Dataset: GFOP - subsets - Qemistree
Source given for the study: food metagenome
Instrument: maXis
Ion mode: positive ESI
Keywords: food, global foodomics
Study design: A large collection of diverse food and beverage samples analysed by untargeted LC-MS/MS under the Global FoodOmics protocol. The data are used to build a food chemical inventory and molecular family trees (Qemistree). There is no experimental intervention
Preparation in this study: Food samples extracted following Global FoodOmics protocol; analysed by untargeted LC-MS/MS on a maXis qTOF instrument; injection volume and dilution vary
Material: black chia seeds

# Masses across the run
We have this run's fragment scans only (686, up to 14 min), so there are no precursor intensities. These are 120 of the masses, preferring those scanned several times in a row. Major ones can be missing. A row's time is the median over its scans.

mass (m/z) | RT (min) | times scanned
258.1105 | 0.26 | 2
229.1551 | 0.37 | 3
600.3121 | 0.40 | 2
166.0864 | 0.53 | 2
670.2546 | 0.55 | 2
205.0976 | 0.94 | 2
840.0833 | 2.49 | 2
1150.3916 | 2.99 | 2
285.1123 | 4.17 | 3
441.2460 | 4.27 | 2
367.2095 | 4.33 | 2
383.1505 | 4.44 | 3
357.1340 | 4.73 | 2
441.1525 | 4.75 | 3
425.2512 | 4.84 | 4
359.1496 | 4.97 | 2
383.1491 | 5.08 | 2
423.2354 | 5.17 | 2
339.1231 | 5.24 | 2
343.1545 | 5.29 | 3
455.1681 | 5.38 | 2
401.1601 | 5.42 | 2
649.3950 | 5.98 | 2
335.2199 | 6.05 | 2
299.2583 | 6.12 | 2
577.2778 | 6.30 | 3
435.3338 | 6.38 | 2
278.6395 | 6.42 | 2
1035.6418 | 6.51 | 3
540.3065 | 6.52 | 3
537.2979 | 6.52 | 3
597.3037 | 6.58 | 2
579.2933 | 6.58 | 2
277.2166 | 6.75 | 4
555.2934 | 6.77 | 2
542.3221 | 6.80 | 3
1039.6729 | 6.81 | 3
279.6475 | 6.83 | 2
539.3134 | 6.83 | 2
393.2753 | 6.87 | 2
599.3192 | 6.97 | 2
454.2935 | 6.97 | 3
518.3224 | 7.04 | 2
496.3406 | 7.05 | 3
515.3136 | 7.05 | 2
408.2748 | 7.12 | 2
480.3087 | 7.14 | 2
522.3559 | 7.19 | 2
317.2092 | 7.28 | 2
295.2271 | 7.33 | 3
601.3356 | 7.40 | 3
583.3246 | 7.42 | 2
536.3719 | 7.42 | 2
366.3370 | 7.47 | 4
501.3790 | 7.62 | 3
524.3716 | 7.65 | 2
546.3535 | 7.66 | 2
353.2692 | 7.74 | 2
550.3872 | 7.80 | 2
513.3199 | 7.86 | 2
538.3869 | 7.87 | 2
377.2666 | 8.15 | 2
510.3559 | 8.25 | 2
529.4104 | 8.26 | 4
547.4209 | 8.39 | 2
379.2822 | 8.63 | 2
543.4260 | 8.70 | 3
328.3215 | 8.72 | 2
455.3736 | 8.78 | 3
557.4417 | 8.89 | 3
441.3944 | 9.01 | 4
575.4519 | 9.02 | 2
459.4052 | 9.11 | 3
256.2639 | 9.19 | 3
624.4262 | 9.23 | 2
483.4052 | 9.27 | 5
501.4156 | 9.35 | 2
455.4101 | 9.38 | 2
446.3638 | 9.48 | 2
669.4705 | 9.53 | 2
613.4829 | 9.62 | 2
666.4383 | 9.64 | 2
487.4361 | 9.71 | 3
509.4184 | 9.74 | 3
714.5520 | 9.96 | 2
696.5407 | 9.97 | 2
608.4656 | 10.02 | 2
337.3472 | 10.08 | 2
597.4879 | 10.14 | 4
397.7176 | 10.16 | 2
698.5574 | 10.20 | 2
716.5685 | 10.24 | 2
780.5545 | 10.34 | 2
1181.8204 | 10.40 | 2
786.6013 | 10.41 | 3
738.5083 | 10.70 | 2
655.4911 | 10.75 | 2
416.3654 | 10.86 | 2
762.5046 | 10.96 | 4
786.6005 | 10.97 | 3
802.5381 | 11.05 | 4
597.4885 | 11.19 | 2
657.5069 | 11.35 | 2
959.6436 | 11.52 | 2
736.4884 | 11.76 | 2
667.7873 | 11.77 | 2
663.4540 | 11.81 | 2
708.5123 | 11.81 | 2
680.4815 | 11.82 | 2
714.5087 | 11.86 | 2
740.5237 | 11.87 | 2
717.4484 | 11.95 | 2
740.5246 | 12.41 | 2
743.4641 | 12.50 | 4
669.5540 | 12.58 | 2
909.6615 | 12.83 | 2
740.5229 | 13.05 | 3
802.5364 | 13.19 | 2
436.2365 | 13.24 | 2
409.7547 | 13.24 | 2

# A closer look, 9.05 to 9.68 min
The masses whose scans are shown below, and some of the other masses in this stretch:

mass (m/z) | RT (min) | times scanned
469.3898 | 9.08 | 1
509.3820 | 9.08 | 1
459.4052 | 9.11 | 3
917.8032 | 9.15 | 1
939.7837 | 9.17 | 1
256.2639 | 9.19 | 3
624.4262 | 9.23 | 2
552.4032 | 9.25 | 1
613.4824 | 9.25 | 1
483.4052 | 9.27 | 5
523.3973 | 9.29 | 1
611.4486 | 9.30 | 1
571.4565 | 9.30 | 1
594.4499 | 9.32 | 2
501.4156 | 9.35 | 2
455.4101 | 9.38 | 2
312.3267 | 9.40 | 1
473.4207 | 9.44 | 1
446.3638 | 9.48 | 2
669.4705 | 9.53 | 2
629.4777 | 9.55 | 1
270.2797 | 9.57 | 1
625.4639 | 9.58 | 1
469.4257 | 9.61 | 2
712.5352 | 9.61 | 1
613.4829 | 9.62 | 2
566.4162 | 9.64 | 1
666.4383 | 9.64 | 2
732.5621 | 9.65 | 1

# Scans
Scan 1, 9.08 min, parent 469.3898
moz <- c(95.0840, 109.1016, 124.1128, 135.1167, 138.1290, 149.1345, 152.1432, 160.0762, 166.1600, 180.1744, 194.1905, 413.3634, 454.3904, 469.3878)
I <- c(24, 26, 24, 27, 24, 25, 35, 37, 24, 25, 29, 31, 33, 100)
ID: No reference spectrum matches. Formula: undetermined. Low-mass fragments fit 152.1432 C10H18N+, 135.1167 C10H15+, 109.1016 C8H13+.

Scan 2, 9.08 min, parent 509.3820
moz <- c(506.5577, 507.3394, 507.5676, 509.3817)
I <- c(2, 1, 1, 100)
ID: Ion formula C28H54NaO6+; adduct and structure open. This ion alone may not settle the call.

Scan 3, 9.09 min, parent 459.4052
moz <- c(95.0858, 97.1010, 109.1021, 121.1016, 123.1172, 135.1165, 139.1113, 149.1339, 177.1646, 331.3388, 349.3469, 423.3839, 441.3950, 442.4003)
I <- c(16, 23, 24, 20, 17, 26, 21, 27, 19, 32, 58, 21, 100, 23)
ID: A weak lead: MG 24:0;O, C27H54O5, [M+H]+.
Peaks:
441.3950 = C27H53O4+
423.3839 = C27H51O3+
349.3469 = C24H45O+
177.1646 = C13H21+
139.1113 = C9H15O+
135.1165 = C10H15+
123.1172 = C9H15+
121.1016 = C9H13+
109.1021 = C8H13+
97.1010 = C7H13+
95.0858 = C7H11+

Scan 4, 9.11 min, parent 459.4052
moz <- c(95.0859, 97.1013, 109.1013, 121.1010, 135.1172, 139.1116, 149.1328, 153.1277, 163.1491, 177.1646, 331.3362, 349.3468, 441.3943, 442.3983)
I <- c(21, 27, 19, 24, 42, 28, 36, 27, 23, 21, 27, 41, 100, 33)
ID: A weak lead: MG 24:0;O, C27H54O5, [M+H]+.
Peaks:
441.3943 = C27H53O4+
349.3468 = C24H45O+
331.3362 = C24H43+
177.1646 = C13H21+
163.1491 = C12H19+
153.1277 = C10H17O+
149.1328 = C11H17+
139.1116 = C9H15O+
135.1172 = C10H15+
121.1010 = C9H13+
109.1013 = C8H13+
97.1013 = C7H13+
95.0859 = C7H11+

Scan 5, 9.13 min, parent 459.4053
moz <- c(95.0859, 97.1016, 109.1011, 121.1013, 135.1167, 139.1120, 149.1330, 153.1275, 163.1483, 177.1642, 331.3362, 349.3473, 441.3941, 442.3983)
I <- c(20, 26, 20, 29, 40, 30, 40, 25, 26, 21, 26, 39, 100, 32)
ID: A weak lead: MG 24:0;O, C27H54O5, [M+H]+.
Peaks:
441.3941 = C27H53O4+
349.3473 = C24H45O+
331.3362 = C24H43+
177.1642 = C13H21+
163.1483 = C12H19+
153.1275 = C10H17O+
149.1330 = C11H17+
139.1120 = C9H15O+
135.1167 = C10H15+
121.1013 = C9H13+
109.1011 = C8H13+
97.1016 = C7H13+
95.0859 = C7H11+

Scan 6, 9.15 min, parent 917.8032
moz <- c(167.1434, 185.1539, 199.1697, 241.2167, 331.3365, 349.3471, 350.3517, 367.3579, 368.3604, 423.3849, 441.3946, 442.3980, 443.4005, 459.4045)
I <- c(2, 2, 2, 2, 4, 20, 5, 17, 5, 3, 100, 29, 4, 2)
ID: Appears at about the same time as scan 3, and together they fit one molecule, C27H54O5, as [M+H]+ there and [2M+H]+ here. That would make the ion C54H109O10+.
Peaks:
441.3946 = C27H53O4+
367.3579 = C24H47O2+
349.3471 = C24H45O+
331.3365 = C24H43+

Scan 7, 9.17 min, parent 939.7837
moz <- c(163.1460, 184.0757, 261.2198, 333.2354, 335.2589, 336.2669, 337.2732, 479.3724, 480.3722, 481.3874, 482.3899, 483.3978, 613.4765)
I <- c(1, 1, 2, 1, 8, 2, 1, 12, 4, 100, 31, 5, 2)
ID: Appears at about the same time as scan 3, and the two masses fit one molecule, C27H54O5, as [M+H]+ there and [2M+Na]+ here. A weak lead: MG 24:0;O, C27H54O5, [2M+Na]+. This ion alone may not settle the call.
Peaks:
481.3874 = C27H54NaO5+
335.2589 = C21H35O3+

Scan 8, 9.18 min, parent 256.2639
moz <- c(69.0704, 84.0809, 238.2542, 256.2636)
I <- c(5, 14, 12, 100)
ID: Likely formula C16H33NO ([M+H]+, ion C16H34NO+).
Ranked candidates for C16H33NO [M+H]+:
1-piperidin-2-ylundecan-1-ol, CCCCCCCCCCC(O)C1CCCCN1: 0.07
1-dodecyl-1-oxidopyrrolidin-1-ium, CCCCCCCCCCCC[N+]1([O-])CCCC1: 0.04
2-(4-nonylpiperidin-1-yl)ethanol, CCCCCCCCCC1CCN(CCO)CC1: 0.04
not listed: 0.85
Peaks:
256.2636 = C16H34NO+ precursor
238.2542 = C16H32N+
84.0809 = C5H10N+
69.0704 = C5H9+

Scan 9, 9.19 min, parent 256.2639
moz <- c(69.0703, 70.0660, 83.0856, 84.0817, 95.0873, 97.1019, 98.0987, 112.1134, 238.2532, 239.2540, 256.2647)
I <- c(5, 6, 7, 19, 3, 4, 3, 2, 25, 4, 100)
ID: Likely formula C16H33NO ([M+H]+, ion C16H34NO+).
Peaks:
256.2647 = C16H34NO+ precursor
238.2532 = C16H32N+
97.1019 = C7H13+
84.0817 = C5H10N+
83.0856 = C6H11+
70.0660 = C4H8N+
69.0703 = C5H9+

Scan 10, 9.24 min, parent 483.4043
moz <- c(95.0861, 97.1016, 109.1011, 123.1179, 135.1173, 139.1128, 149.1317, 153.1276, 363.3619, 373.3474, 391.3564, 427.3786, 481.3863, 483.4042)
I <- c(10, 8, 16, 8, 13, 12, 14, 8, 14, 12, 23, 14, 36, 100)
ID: Ion formula probably C29H55O5+. This scan alone may not settle the call.
Ranked candidates for C29H54O5 [M+H]+:
O=C1CCCCCCCCCCCCCCCCCCCCCCCCC(=O)OC(CO)CO1 (in silico): 0.10
not listed: 0.90
Peaks:
483.4042 = C29H55O5+ precursor
427.3786 = C26H51O4+
391.3564 = C26H47O2+
373.3474 = C26H45O+
363.3619 = C25H47O+
153.1276 = C10H17O+
139.1128 = C9H15O+
135.1173 = C10H15+
123.1179 = C9H15+
109.1011 = C8H13+
97.1016 = C7H13+
95.0861 = C7H11+

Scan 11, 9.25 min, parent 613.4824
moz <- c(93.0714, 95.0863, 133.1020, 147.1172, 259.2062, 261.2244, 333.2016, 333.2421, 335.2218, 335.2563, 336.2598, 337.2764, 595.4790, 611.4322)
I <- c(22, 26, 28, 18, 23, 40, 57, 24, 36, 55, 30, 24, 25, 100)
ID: Ion formula C39H65O5+; adduct and structure open. This scan alone may not settle the call.

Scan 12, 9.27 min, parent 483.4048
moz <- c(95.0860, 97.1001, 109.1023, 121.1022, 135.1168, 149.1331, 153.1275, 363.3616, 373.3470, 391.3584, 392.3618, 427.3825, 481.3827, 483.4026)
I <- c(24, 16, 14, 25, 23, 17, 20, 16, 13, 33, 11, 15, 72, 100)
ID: Ion formula probably C29H55O5+. This scan alone may not settle the call.
Ranked candidates for C29H54O5 [M+H]+:
O=C1CCCCCCCCCCCCCCCCCCCCCCCCC(=O)OC(CO)CO1 (in silico): 0.10
not listed: 0.90
Peaks:
483.4026 = C29H55O5+ precursor
391.3584 = C26H47O2+
373.3470 = C26H45O+
363.3616 = C25H47O+
153.1275 = C10H17O+
149.1331 = C11H17+
135.1168 = C10H15+
121.1022 = C9H13+
109.1023 = C8H13+
95.0860 = C7H11+

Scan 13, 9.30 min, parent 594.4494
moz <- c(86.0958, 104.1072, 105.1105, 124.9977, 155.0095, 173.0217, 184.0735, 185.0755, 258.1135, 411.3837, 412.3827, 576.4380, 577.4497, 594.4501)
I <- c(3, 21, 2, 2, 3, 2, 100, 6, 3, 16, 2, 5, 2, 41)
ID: lysophosphatidylcholine; LPC 23:0; C31H64NO7P; [M+H]+. The spectrum gives chain length, not branching or attachment site.
Peaks:
594.4501 = C31H65NO7P+ precursor
576.4380 = C31H63NO6P+
411.3837 = C26H51O3+
184.0735 = C5H15NO4P+
104.1072 = C5H14NO+

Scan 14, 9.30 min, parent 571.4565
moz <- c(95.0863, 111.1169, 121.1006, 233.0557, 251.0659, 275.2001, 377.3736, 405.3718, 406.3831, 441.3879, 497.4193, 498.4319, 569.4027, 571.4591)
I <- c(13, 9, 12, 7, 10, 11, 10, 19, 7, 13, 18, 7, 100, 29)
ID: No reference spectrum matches. Formula: undetermined. Low-mass fragments fit 111.1169 C8H15+.

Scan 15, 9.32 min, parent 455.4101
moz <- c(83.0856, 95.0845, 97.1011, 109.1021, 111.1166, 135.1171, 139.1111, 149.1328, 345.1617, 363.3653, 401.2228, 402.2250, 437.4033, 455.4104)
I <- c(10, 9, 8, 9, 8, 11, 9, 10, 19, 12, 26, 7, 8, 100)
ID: Ion formula probably C28H55O4+.
Peaks:
455.4104 = C28H55O4+ precursor
149.1328 = C11H17+
139.1111 = C9H15O+
135.1171 = C10H15+
111.1166 = C8H15+
109.1021 = C8H13+
97.1011 = C7H13+
83.0856 = C6H11+

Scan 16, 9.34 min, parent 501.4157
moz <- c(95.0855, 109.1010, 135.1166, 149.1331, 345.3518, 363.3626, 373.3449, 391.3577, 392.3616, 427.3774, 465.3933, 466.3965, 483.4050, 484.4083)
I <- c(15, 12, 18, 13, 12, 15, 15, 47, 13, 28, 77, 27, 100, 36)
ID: A weak lead: MG 26:1;O2, C29H56O6, [M+H]+.
Peaks:
483.4050 = C29H55O5+
465.3933 = C29H53O4+
427.3774 = C26H51O4+
391.3577 = C26H47O2+
363.3626 = C25H47O+
149.1331 = C11H17+
135.1166 = C10H15+
109.1010 = C8H13+
95.0855 = C7H11+

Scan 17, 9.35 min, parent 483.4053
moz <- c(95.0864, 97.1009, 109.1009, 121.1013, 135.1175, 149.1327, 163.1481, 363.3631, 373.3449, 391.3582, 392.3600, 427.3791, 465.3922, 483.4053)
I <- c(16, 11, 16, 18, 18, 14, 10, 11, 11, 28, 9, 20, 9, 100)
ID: Appears at about the same time as scan 16, and together they fit one molecule, C29H56O6, as [M+H]+ there and [M+H-H2O]+ here. So this ion is probably C29H55O5+.
Peaks:
483.4053 = C29H55O5+ precursor
427.3791 = C26H51O4+
391.3582 = C26H47O2+
363.3631 = C25H47O+
163.1481 = C12H19+
149.1327 = C11H17+
135.1175 = C10H15+
121.1013 = C9H13+
109.1009 = C8H13+
97.1009 = C7H13+
95.0864 = C7H11+

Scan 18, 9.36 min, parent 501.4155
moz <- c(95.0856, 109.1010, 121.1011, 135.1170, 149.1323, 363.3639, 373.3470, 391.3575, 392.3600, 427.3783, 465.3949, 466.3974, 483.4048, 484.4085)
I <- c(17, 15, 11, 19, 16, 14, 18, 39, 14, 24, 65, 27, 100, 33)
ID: A weak lead: MG 26:1;O2, C29H56O6, [M+H]+.
Peaks:
483.4048 = C29H55O5+
465.3949 = C29H53O4+
427.3783 = C26H51O4+
391.3575 = C26H47O2+
373.3470 = C26H45O+
363.3639 = C25H47O+
149.1323 = C11H17+
135.1170 = C10H15+
121.1011 = C9H13+
109.1010 = C8H13+
95.0856 = C7H11+

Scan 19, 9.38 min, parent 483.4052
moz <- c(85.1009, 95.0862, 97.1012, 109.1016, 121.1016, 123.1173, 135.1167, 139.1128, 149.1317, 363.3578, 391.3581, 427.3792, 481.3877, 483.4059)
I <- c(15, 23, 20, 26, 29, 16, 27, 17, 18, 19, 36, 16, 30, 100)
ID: Elutes with scan 16, and together they fit one molecule, C29H56O6, as [M+H]+ there and [M+H-H2O]+ here. The ion is then C29H55O5+.
Peaks:
483.4059 = C29H55O5+ precursor
427.3792 = C26H51O4+
391.3581 = C26H47O2+
149.1317 = C11H17+
139.1128 = C9H15O+
135.1167 = C10H15+
123.1173 = C9H15+
121.1016 = C9H13+
109.1016 = C8H13+
97.1012 = C7H13+
95.0862 = C7H11+
85.1009 = C6H13+

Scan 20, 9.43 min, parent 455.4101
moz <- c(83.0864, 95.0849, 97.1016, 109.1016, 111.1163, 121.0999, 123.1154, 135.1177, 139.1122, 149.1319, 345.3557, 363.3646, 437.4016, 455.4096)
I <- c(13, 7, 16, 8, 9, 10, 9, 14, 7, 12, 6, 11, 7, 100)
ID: A weak lead: MG 25:1, C28H54O4, [M+H]+.
Peaks:
455.4096 = C28H55O4+ precursor
149.1319 = C11H17+
139.1122 = C9H15O+
135.1177 = C10H15+
111.1163 = C8H15+
109.1016 = C8H13+
97.1016 = C7H13+
95.0849 = C7H11+
83.0864 = C6H11+

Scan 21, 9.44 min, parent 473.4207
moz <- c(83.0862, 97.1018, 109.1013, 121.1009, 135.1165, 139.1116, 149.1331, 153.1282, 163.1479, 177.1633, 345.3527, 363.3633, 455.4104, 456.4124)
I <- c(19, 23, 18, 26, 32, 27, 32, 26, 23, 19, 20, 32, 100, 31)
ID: A weak lead: MG 25:0;O, C28H56O5, [M+H]+.
Peaks:
455.4104 = C28H55O4+
363.3633 = C25H47O+
345.3527 = C25H45+
177.1633 = C13H21+
163.1479 = C12H19+
153.1282 = C10H17O+
149.1331 = C11H17+
139.1116 = C9H15O+
135.1165 = C10H15+
121.1009 = C9H13+
109.1013 = C8H13+
97.1018 = C7H13+
83.0862 = C6H11+

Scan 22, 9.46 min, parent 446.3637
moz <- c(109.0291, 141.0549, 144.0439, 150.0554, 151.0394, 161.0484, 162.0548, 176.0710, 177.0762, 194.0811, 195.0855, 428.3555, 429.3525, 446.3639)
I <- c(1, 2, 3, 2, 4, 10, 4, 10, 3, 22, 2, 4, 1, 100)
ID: Likely formula C28H47NO3 ([M+H]+, ion C28H48NO3+). This scan alone may not settle the call.
Peaks:
446.3639 = C28H48NO3+ precursor
194.0811 = C10H12NO3+
176.0710 = C10H10NO2+
162.0548 = C9H8NO2+
151.0394 = C8H7O3+
150.0554 = C8H8NO2+
144.0439 = C9H6NO+
141.0549 = C7H9O3+
109.0291 = C6H5O2+

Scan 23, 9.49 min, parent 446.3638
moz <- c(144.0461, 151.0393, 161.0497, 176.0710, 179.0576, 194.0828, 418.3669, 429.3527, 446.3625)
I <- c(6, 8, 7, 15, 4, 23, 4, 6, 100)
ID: Ion formula probably C28H48NO3+. This scan alone may not settle the call.

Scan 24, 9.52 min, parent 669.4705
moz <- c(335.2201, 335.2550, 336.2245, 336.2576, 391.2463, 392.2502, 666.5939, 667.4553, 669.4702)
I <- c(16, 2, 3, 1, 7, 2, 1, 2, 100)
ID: Ion formula probably C39H66NaO7+.
Peaks:
669.4702 = C39H66NaO7+ precursor
391.2463 = C21H36NaO5+
335.2550 = C19H36NaO3+
335.2201 = C18H32NaO4+

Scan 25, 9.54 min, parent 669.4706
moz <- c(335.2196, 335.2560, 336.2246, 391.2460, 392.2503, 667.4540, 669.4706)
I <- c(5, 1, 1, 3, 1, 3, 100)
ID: Ion formula probably C39H66NaO7+.
Peaks:
669.4706 = C39H66NaO7+ precursor
391.2460 = C21H36NaO5+
335.2560 = C19H36NaO3+
335.2196 = C18H32NaO4+

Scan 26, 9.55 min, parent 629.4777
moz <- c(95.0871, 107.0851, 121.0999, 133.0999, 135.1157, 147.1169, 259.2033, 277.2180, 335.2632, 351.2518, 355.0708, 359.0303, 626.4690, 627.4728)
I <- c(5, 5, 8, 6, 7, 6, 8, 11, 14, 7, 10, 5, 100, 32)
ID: Ion formula probably C39H65O6+. Some main peaks are unassigned, so the spectrum may be mixed.

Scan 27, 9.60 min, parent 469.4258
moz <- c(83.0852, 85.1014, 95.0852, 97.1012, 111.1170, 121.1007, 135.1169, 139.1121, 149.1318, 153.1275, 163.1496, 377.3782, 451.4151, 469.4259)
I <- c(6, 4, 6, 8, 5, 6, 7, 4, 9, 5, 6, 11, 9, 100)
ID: A weak lead: MG 26:1, C29H56O4, [M+H]+.
Peaks:
469.4259 = C29H57O4+ precursor
451.4151 = C29H55O3+
377.3782 = C26H49O+
153.1275 = C10H17O+
149.1318 = C11H17+
139.1121 = C9H15O+
135.1169 = C10H15+
121.1007 = C9H13+
111.1170 = C8H15+
97.1012 = C7H13+
95.0852 = C7H11+
85.1014 = C6H13+
83.0852 = C6H11+

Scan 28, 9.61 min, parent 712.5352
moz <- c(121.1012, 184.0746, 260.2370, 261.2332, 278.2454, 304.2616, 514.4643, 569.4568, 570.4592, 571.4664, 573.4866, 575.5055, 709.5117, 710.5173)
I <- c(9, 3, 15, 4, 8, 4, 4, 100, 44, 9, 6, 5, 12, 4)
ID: A weak lead: HexCer 34:3;O3, C40H73NO9, [M+H]+.
Peaks:
575.5055 = C37H67O4+
573.4866 = C37H65O4+
569.4568 = C37H61O4+
260.2370 = C18H30N+
121.1012 = C9H13+

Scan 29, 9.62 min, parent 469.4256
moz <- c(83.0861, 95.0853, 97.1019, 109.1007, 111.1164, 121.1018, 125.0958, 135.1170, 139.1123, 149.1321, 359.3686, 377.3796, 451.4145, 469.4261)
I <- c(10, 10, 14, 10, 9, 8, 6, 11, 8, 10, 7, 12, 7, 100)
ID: A weak lead: MG 26:1, C29H56O4, [M+H]+.
Peaks:
469.4261 = C29H57O4+ precursor
451.4145 = C29H55O3+
377.3796 = C26H49O+
359.3686 = C26H47+
149.1321 = C11H17+
139.1123 = C9H15O+
135.1170 = C10H15+
125.0958 = C8H13O+
121.1018 = C9H13+
111.1164 = C8H15+
109.1007 = C8H13+
97.1019 = C7H13+
95.0853 = C7H11+
83.0861 = C6H11+

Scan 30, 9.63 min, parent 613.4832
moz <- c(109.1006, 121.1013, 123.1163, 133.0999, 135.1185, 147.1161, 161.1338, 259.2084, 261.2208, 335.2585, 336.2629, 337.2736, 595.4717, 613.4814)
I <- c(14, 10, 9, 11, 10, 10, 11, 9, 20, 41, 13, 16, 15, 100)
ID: Likely formula C39H64O5 ([M+H]+, ion C39H65O5+). Class: Glycerolipids.
Peaks:
613.4814 = C39H65O5+ precursor
595.4717 = C39H63O4+
337.2736 = C21H37O3+
335.2585 = C21H35O3+
261.2208 = C18H29O+
147.1161 = C11H15+
123.1163 = C9H15+
121.1013 = C9H13+
109.1006 = C8H13+

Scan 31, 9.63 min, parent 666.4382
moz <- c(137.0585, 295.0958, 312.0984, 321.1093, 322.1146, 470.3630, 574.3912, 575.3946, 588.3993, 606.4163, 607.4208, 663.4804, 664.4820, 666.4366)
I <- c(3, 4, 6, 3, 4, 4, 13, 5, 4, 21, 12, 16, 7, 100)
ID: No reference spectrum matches. Formula: undetermined. Losses from the precursor: C2H4O2 to 606.4163.

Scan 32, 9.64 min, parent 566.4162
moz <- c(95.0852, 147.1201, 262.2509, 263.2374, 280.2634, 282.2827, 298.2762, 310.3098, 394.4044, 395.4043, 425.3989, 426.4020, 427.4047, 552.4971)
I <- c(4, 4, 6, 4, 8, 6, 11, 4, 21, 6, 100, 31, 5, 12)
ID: Level 3: LPE 24:0 | C29H60NO7P | [M+H]+. The spectrum gives chain length, not branching or attachment site.
Peaks:
425.3989 = C27H53O3+
394.4044 = C26H52NO+
310.3098 = C20H40NO+
280.2634 = C18H34NO+
95.0852 = C7H11+

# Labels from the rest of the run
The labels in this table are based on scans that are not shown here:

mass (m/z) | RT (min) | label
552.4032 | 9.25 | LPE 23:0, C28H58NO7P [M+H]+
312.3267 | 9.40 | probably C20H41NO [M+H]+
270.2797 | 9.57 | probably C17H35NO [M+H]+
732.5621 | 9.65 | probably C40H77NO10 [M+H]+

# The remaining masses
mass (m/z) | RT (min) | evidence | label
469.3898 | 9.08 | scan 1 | unlabelled
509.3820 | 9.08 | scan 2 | probably C28H54NaO6+
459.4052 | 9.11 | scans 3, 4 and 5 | tentatively MG 24:0;O, C27H54O5 [M+H]+
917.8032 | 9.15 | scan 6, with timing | probably [2M+H]+ of the molecule that gives 459.4052 (tentatively MG 24:0;O)
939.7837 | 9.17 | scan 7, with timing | probably [2M+Na]+ of the molecule that gives 459.4052 (tentatively MG 24:0;O)
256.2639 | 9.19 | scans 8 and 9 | probably C16H33NO [M+H]+
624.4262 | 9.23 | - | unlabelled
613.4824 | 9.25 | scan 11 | probably C39H65O5+
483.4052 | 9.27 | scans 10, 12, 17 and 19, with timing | probably [M+H-H2O]+ of the molecule that gives 501.4156 (tentatively MG 26:1;O2)
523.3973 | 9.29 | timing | probably [M+Na]+ of the molecule that gives 501.4156 (tentatively MG 26:1;O2)
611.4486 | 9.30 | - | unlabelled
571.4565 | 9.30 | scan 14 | unlabelled
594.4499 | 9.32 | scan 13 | LPC 23:0, C31H64NO7P [M+H]+
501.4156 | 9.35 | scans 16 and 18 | tentatively MG 26:1;O2, C29H56O6 [M+H]+
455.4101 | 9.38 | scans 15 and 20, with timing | tentatively MG 25:1, C28H54O4 [M+H]+, though it may just be [M+H-H2O]+ of the molecule that gives 473.4207 (tentatively MG 25:0;O)
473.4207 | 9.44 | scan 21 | tentatively MG 25:0;O, C28H56O5 [M+H]+
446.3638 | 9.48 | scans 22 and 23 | probably C28H47NO3 [M+H]+
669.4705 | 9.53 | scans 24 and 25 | tentatively C39H66NaO7+
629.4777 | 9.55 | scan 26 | tentatively C39H65O6+ (the spectrum may be mixed)
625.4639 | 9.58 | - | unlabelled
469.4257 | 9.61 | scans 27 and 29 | tentatively MG 26:1, C29H56O4 [M+H]+
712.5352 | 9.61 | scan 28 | tentatively HexCer 34:3;O3, C40H73NO9 [M+H]+
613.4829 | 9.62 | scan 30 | probably C39H64O5 [M+H]+
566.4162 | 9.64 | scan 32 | LPE 24:0, C29H60NO7P [M+H]+
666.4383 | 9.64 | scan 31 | unlabelled

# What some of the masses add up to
- At 9.11 min, 3 masses probably come from one molecule, tentatively MG 24:0;O (C27H54O5): 459.4052 [M+H]+, 917.8032 [2M+H]+ and 939.7837 [2M+Na]+.
- At 9.35 min, 3 masses probably come from one molecule, tentatively MG 26:1;O2 (C29H56O6): 501.4156 [M+H]+, 523.3973 [M+Na]+ and 483.4052 [M+H-H2O]+.